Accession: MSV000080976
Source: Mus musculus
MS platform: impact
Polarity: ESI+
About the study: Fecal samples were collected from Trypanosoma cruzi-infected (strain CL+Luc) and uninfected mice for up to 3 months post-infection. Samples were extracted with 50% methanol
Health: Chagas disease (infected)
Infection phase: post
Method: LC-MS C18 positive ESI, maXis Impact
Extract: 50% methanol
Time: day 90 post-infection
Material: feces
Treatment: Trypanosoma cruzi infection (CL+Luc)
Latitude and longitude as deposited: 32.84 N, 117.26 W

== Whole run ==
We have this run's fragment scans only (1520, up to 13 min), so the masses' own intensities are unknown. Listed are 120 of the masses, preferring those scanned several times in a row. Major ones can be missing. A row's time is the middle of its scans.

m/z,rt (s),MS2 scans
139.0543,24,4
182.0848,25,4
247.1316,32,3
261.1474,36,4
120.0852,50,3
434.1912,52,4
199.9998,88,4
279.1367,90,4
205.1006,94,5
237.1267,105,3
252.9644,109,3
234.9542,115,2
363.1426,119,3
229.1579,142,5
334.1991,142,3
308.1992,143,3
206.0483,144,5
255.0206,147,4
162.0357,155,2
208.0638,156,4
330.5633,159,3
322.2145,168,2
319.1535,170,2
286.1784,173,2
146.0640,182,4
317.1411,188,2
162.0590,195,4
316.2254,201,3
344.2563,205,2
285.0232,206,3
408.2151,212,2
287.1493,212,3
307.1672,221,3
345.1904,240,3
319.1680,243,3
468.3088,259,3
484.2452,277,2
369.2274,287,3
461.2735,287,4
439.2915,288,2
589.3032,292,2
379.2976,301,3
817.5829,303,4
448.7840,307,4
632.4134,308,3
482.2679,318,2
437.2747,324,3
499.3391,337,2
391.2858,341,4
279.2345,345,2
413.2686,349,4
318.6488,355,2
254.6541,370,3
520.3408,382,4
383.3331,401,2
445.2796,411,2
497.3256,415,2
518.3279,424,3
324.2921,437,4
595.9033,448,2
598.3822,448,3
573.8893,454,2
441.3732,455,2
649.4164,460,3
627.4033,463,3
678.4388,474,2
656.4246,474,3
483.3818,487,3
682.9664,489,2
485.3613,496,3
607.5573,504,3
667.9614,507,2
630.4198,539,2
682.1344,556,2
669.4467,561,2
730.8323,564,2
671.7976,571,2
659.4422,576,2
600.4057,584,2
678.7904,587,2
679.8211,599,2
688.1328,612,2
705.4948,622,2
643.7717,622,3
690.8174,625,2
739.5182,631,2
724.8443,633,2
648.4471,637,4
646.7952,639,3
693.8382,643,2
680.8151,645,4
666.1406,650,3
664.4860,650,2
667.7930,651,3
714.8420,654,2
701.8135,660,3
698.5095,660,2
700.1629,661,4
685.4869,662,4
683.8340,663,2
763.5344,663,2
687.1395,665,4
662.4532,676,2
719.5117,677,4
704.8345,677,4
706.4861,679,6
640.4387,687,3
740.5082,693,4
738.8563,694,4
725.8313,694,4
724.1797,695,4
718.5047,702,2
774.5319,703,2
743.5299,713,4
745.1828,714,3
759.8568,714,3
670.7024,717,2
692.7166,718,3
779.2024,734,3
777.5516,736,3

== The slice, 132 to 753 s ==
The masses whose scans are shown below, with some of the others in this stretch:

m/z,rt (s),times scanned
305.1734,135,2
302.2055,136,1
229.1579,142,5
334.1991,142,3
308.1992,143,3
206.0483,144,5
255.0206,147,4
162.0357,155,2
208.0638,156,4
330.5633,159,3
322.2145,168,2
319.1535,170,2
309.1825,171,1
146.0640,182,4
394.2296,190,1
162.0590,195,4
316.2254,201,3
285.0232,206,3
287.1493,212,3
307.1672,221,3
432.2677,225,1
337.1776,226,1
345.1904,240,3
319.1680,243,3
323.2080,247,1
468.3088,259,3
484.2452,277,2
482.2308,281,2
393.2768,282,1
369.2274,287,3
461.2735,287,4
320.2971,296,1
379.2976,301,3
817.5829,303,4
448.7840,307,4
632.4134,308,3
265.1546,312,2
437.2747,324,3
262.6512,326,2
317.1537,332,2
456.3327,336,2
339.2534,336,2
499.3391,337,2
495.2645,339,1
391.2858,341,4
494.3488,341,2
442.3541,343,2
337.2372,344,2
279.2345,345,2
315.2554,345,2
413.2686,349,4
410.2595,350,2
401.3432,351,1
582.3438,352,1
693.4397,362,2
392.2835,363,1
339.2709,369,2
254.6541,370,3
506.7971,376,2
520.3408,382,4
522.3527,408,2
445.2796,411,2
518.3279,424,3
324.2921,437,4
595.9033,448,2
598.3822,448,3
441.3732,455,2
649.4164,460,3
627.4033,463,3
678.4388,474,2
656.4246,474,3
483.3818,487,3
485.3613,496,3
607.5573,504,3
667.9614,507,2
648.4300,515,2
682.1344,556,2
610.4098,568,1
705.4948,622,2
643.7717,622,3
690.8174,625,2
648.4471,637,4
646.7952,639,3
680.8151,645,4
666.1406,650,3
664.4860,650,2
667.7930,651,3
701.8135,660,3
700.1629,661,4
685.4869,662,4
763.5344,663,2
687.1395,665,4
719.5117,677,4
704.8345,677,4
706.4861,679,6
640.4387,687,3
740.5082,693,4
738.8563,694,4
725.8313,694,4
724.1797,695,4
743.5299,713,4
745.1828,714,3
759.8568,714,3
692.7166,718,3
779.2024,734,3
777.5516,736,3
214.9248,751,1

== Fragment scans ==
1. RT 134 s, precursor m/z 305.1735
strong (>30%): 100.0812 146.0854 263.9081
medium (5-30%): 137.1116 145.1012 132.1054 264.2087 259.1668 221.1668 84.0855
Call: Ion formula probably C13H25N2O6+. This scan alone may not settle the call. Some main peaks are unassigned, so the spectrum may be mixed.

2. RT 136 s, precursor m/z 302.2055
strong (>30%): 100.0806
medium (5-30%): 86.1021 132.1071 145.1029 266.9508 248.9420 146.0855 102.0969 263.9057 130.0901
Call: Ion formula probably C14H28N3O4+. Another ion of the same compound would help confirm this. Some main peaks are unassigned, so the spectrum may be mixed.

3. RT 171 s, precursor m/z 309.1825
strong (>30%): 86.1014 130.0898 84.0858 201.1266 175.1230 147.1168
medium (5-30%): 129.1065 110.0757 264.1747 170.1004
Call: Ion formula probably C16H25N2O4+. This scan alone may not settle the call. Some main peaks are unassigned, so the spectrum may be mixed.

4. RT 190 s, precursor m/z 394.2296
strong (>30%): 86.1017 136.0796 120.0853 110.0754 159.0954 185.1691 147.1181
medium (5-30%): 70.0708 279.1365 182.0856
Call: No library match. Formula: undetermined.

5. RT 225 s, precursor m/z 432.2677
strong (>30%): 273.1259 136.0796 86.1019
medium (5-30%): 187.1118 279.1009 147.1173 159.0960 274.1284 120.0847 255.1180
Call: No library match. Formula: undetermined.

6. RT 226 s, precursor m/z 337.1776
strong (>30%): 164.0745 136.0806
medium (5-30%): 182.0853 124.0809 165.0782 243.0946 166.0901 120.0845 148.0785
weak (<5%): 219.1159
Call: Ion formula probably C17H25N2O5+. Another ion of the same compound would help confirm this. Some main peaks are unassigned, so the spectrum may be mixed.

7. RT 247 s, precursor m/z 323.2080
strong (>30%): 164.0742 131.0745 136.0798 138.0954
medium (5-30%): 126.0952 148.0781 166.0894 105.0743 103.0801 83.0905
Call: Ion formula probably C15H31O7+. Another ion of the same compound would help confirm this. Some main peaks are unassigned, so the spectrum may be mixed.

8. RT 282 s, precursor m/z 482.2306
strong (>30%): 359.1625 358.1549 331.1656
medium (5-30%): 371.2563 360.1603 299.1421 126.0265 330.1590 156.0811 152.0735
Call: Ion C26H32N3O6+, likely [M+H]+ of C26H31N3O6; structure open. Class: Tetrapyrroles and derivatives. This scan alone may not settle the call.
Fragment ions: 156.0811 C11H10N+ | 299.1421 C17H19N2O3+ (loss of C9H13NO3) | 331.1656 C18H23N2O4+ (loss of C8H9NO2) | 359.1625 C19H23N2O5+ (loss of C7H9NO)

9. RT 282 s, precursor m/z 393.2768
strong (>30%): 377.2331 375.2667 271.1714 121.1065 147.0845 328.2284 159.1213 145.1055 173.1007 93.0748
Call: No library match. Formula: undetermined. Losses from the precursor: H2O to 375.2667.

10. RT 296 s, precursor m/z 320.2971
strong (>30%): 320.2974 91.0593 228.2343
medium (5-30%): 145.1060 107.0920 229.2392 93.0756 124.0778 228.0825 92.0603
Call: Ion C21H38NO+, likely [M]+ of C21H38NO; structure open.

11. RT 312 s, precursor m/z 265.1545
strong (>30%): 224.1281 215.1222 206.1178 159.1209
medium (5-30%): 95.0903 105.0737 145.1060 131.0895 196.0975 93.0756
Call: Ion formula probably C14H21N2O3+. The call may need more than this one scan. Some main peaks are unassigned, so the spectrum may be mixed.

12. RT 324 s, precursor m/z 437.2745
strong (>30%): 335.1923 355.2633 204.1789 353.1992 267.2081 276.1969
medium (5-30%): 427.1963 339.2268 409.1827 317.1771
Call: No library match. Formula: undetermined.

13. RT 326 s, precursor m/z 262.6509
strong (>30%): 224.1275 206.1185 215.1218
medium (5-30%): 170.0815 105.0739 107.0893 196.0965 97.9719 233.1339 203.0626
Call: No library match. Formula: undetermined.

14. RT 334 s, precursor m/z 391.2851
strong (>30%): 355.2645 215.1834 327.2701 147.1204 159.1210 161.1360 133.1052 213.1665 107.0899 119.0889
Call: The ion is C24H39O4+. This scan alone may not settle the call. Some main peaks are unassigned, so the spectrum may be mixed.

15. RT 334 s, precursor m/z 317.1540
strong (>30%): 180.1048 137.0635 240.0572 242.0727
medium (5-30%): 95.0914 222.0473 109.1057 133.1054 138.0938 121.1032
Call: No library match. Formula: undetermined.

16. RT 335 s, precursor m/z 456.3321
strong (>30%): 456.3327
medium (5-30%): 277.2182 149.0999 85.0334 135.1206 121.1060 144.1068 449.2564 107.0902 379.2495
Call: A weak lead: CAR 18:2;O2, C25H45NO6, [M+H]+.

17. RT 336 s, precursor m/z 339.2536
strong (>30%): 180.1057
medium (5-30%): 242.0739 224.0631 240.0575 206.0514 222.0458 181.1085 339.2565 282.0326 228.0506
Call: Ion formula probably C18H36NaO4+. Another ion of the same compound would help confirm this. Some main peaks are unassigned, so the spectrum may be mixed.

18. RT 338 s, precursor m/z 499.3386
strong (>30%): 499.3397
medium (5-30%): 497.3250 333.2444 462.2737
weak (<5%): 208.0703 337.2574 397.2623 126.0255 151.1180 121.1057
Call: Ion formula probably C29H48NaO5+. This scan alone may not settle the call.

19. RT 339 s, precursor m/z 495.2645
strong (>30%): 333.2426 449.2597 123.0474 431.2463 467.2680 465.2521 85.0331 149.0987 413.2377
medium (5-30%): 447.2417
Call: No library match. Formula: undetermined. Losses from the precursor: CH2O2 to 449.2597.

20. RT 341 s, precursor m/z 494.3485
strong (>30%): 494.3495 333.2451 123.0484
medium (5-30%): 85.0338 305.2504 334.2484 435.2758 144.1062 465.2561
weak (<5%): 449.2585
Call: Ion formula probably C28H48NO6+. This scan alone may not settle the call.

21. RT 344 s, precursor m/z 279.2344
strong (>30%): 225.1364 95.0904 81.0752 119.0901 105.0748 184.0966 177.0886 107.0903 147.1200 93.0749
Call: Ion formula probably C18H31O2+. Another ion of the same compound would help confirm this. Some main peaks are unassigned, so the spectrum may be mixed.

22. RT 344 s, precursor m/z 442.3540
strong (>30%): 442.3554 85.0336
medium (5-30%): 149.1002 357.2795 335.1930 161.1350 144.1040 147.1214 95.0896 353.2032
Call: Ion formula probably C25H48NO5+. This scan alone may not settle the call.

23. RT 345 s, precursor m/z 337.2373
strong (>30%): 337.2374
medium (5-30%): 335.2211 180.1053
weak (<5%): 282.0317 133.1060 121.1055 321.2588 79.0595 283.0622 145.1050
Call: Ion formula probably C20H33O4+. This scan alone may not settle the call.

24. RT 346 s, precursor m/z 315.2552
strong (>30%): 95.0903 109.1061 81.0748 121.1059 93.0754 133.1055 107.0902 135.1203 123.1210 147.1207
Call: Ion C18H35O4+, likely [M+H]+ of C18H34O4; structure open. Some main peaks are unassigned, so the spectrum may be mixed.

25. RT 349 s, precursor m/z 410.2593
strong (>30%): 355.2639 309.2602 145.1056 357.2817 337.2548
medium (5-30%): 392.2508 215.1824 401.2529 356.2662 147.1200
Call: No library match. Formula: undetermined. Losses from the precursor: H2O to 392.2508.

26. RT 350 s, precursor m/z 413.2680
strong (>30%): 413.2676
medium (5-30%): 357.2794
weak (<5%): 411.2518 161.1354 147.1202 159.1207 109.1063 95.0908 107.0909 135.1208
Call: The ion is C24H38NaO4+.

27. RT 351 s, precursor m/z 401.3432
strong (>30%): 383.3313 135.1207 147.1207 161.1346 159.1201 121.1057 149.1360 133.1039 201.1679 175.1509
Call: The ion is C27H45O2+. Some main peaks are unassigned, so the spectrum may be mixed.

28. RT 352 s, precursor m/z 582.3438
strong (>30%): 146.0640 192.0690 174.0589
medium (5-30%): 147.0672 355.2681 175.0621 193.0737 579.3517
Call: The ion is C34H48NO7+. This scan alone may not settle the call. Some main peaks are unassigned, so the spectrum may be mixed.

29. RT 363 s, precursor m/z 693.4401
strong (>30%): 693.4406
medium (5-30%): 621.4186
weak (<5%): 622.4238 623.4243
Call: The ion is C33H66NaO13+. Another ion of the same compound would help confirm this.

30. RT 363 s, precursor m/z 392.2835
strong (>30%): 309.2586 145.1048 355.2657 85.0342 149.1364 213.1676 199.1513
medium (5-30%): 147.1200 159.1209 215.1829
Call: Ion formula probably C23H38NO4+. Some main peaks are unassigned, so the spectrum may be mixed.

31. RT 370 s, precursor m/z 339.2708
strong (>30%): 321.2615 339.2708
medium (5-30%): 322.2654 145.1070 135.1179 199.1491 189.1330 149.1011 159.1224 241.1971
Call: The ion is C24H35O+. This scan alone may not settle the call.
Ranked candidates for C24H34O [M+H]+: CC12CCC3C(CCC4CC(=C5C=CC=C5)CCC43C)C1CCC2O, p=4% | C=C1CC2(C)C(CCC23OCCC3=CC)C2CCC3=CCCCC3C12, p=3% | C=C1CCC2(CCC3C4C=CC5=CC(C)CCC5(C)C4CCC32C)O1, p=3% | other, p=90%
Fragment ions: 135.1179 C10H15+ | 199.1491 C15H19+ (loss of C9H16O) | 241.1971 C18H25+ (loss of C6H10O) | 321.2615 C24H33+ (loss of H2O) | 339.2708 C24H35O+ (precursor)

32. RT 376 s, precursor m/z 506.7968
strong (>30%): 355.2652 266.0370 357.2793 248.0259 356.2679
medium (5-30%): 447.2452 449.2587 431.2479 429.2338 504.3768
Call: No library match. Formula: undetermined.

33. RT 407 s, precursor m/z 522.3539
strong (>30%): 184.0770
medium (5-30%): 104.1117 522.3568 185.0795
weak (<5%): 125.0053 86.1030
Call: The ion is C26H53NO7P+. This scan alone may not settle the call.
Fragment ions: 184.0770 C12H10NO+ | 522.3568 C26H53NO7P+ (precursor)

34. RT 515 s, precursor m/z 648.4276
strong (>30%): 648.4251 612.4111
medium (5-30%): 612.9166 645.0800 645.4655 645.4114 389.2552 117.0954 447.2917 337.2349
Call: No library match. Formula: undetermined. Losses from the precursor: 2 H2O to 612.4111.

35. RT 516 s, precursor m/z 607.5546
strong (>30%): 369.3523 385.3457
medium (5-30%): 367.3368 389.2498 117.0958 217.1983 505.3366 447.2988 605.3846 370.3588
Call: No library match. Formula: undetermined.

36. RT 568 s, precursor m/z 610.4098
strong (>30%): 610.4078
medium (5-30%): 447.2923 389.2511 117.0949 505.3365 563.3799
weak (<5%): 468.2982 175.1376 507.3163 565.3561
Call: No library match. Formula: undetermined. Losses from the precursor: C2H7N to 565.3561.

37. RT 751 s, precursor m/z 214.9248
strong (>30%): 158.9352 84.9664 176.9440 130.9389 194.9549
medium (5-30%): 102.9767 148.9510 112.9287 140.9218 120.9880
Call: Reads as inorganic or metal-containing ion.

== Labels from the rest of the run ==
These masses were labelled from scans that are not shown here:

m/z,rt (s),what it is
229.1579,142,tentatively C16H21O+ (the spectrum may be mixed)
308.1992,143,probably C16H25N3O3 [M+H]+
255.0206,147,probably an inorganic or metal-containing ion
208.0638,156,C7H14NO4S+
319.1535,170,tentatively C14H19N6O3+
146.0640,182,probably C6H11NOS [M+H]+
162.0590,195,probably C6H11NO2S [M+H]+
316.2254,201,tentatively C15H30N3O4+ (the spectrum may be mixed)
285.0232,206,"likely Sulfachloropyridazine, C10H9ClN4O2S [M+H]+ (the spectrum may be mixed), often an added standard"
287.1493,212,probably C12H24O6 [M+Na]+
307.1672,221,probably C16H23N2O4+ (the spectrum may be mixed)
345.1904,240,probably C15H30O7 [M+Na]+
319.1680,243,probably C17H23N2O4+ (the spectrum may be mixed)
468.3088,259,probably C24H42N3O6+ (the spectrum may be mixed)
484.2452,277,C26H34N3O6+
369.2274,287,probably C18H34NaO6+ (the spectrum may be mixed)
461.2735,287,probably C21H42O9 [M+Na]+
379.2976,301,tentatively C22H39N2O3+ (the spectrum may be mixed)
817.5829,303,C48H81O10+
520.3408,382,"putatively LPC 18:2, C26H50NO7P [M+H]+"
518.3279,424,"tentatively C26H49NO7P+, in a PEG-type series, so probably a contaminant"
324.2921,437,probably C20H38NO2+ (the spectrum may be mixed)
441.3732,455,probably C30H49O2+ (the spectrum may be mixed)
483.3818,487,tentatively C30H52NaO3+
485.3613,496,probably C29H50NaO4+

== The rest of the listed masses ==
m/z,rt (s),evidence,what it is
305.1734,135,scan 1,tentatively C13H25N2O6+ (the spectrum may be mixed)
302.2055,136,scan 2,tentatively C14H28N3O4+ (the spectrum may be mixed)
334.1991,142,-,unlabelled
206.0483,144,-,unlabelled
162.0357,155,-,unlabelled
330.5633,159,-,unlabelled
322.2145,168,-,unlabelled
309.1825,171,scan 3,tentatively C16H25N2O4+ (the spectrum may be mixed)
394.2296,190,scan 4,unlabelled
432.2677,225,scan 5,unlabelled
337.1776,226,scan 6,tentatively C17H25N2O5+ (the spectrum may be mixed)
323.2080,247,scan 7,tentatively C15H31O7+ (the spectrum may be mixed)
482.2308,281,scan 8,probably C26H31N3O6 [M+H]+
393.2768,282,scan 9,unlabelled
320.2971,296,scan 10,probably C21H38NO [M]+
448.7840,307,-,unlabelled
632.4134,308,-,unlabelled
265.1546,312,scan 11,tentatively C14H21N2O3+ (the spectrum may be mixed)
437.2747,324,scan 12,unlabelled
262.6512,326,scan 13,unlabelled
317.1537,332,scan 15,unlabelled
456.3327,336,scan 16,"tentatively CAR 18:2;O2, C25H45NO6 [M+H]+"
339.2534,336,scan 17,tentatively C18H36NaO4+ (the spectrum may be mixed)
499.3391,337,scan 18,tentatively C29H48NaO5+
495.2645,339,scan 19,unlabelled
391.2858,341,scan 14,probably C24H39O4+ (the spectrum may be mixed)
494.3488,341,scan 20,tentatively C28H48NO6+
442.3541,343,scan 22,tentatively C25H48NO5+
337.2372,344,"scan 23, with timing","tentatively C20H33O4+, though it may just be [M+Na]+ of the molecule that gives 315.2554 (C18H34O4)"
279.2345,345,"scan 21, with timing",probably [M+H-2H2O]+ of the molecule that gives 315.2554 (C18H34O4)
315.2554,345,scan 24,probably C18H34O4 [M+H]+ (the spectrum may be mixed)
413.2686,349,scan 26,probably C24H38NaO4+
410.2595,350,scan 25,unlabelled
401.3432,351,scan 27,probably C27H45O2+ (the spectrum may be mixed)
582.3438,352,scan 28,probably C34H48NO7+ (the spectrum may be mixed)
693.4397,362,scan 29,probably C33H66NaO13+
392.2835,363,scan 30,tentatively C23H38NO4+ (the spectrum may be mixed)
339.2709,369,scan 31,probably C24H35O+
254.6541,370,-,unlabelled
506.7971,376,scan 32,unlabelled
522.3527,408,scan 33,probably C26H53NO7P+
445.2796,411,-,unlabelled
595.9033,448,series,"probably a PEG-type polymer or detergent, in a series with steps of C2H4O"
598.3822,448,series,"probably a PEG-type polymer or detergent, in a series with steps of C2H4O"
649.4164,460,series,"probably a PEG-type polymer or detergent, in a series with steps of C2H4O"
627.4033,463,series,"probably a PEG-type polymer or detergent, in a series with steps of C2H4O"
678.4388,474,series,"probably a PEG-type polymer or detergent, in a series with steps of C2H4O"
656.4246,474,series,"probably a PEG-type polymer or detergent, in a series with steps of C2H4O"
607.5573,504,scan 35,unlabelled
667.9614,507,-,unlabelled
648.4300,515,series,"probably a PEG-type polymer or detergent, in a series with steps of C2H4O"
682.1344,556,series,"probably a PEG-type polymer or detergent, in a series with steps of C2H4O"
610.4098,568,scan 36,unlabelled
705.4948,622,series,"probably a PEG-type polymer or detergent, in a series with steps of C2H4O"
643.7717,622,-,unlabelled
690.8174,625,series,"probably a PEG-type polymer or detergent, in a series with steps of C2H4O"
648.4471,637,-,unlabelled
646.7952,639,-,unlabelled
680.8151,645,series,"probably a PEG-type polymer or detergent, in a series with steps of C2H4O"
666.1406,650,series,"probably a PEG-type polymer or detergent, in a series with steps of C2H4O"
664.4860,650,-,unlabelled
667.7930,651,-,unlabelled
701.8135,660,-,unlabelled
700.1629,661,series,"probably a PEG-type polymer or detergent, in a series with steps of C2H4O"
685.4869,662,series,"probably a PEG-type polymer or detergent, in a series with steps of C2H4O"
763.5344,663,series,"probably a PEG-type polymer or detergent, in a series with steps of C2H4O"
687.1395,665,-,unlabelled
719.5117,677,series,"probably a PEG-type polymer or detergent, in a series with steps of C2H4O"
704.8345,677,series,"probably a PEG-type polymer or detergent, in a series with steps of C2H4O"
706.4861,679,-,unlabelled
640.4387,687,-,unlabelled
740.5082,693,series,"probably a PEG-type polymer or detergent, in a series with steps of C2H4O"
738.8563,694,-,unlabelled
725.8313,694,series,"probably a PEG-type polymer or detergent, in a series with steps of C2H4O"
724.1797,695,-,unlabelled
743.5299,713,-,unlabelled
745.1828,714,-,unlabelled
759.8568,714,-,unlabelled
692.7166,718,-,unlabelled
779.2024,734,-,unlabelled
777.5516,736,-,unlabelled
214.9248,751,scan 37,probably an inorganic or metal-containing ion

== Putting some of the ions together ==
- At 345 s, 2 masses probably come from one molecule, C18H34O4: 315.2554 [M+H]+ and 279.2345 [M+H-2H2O]+.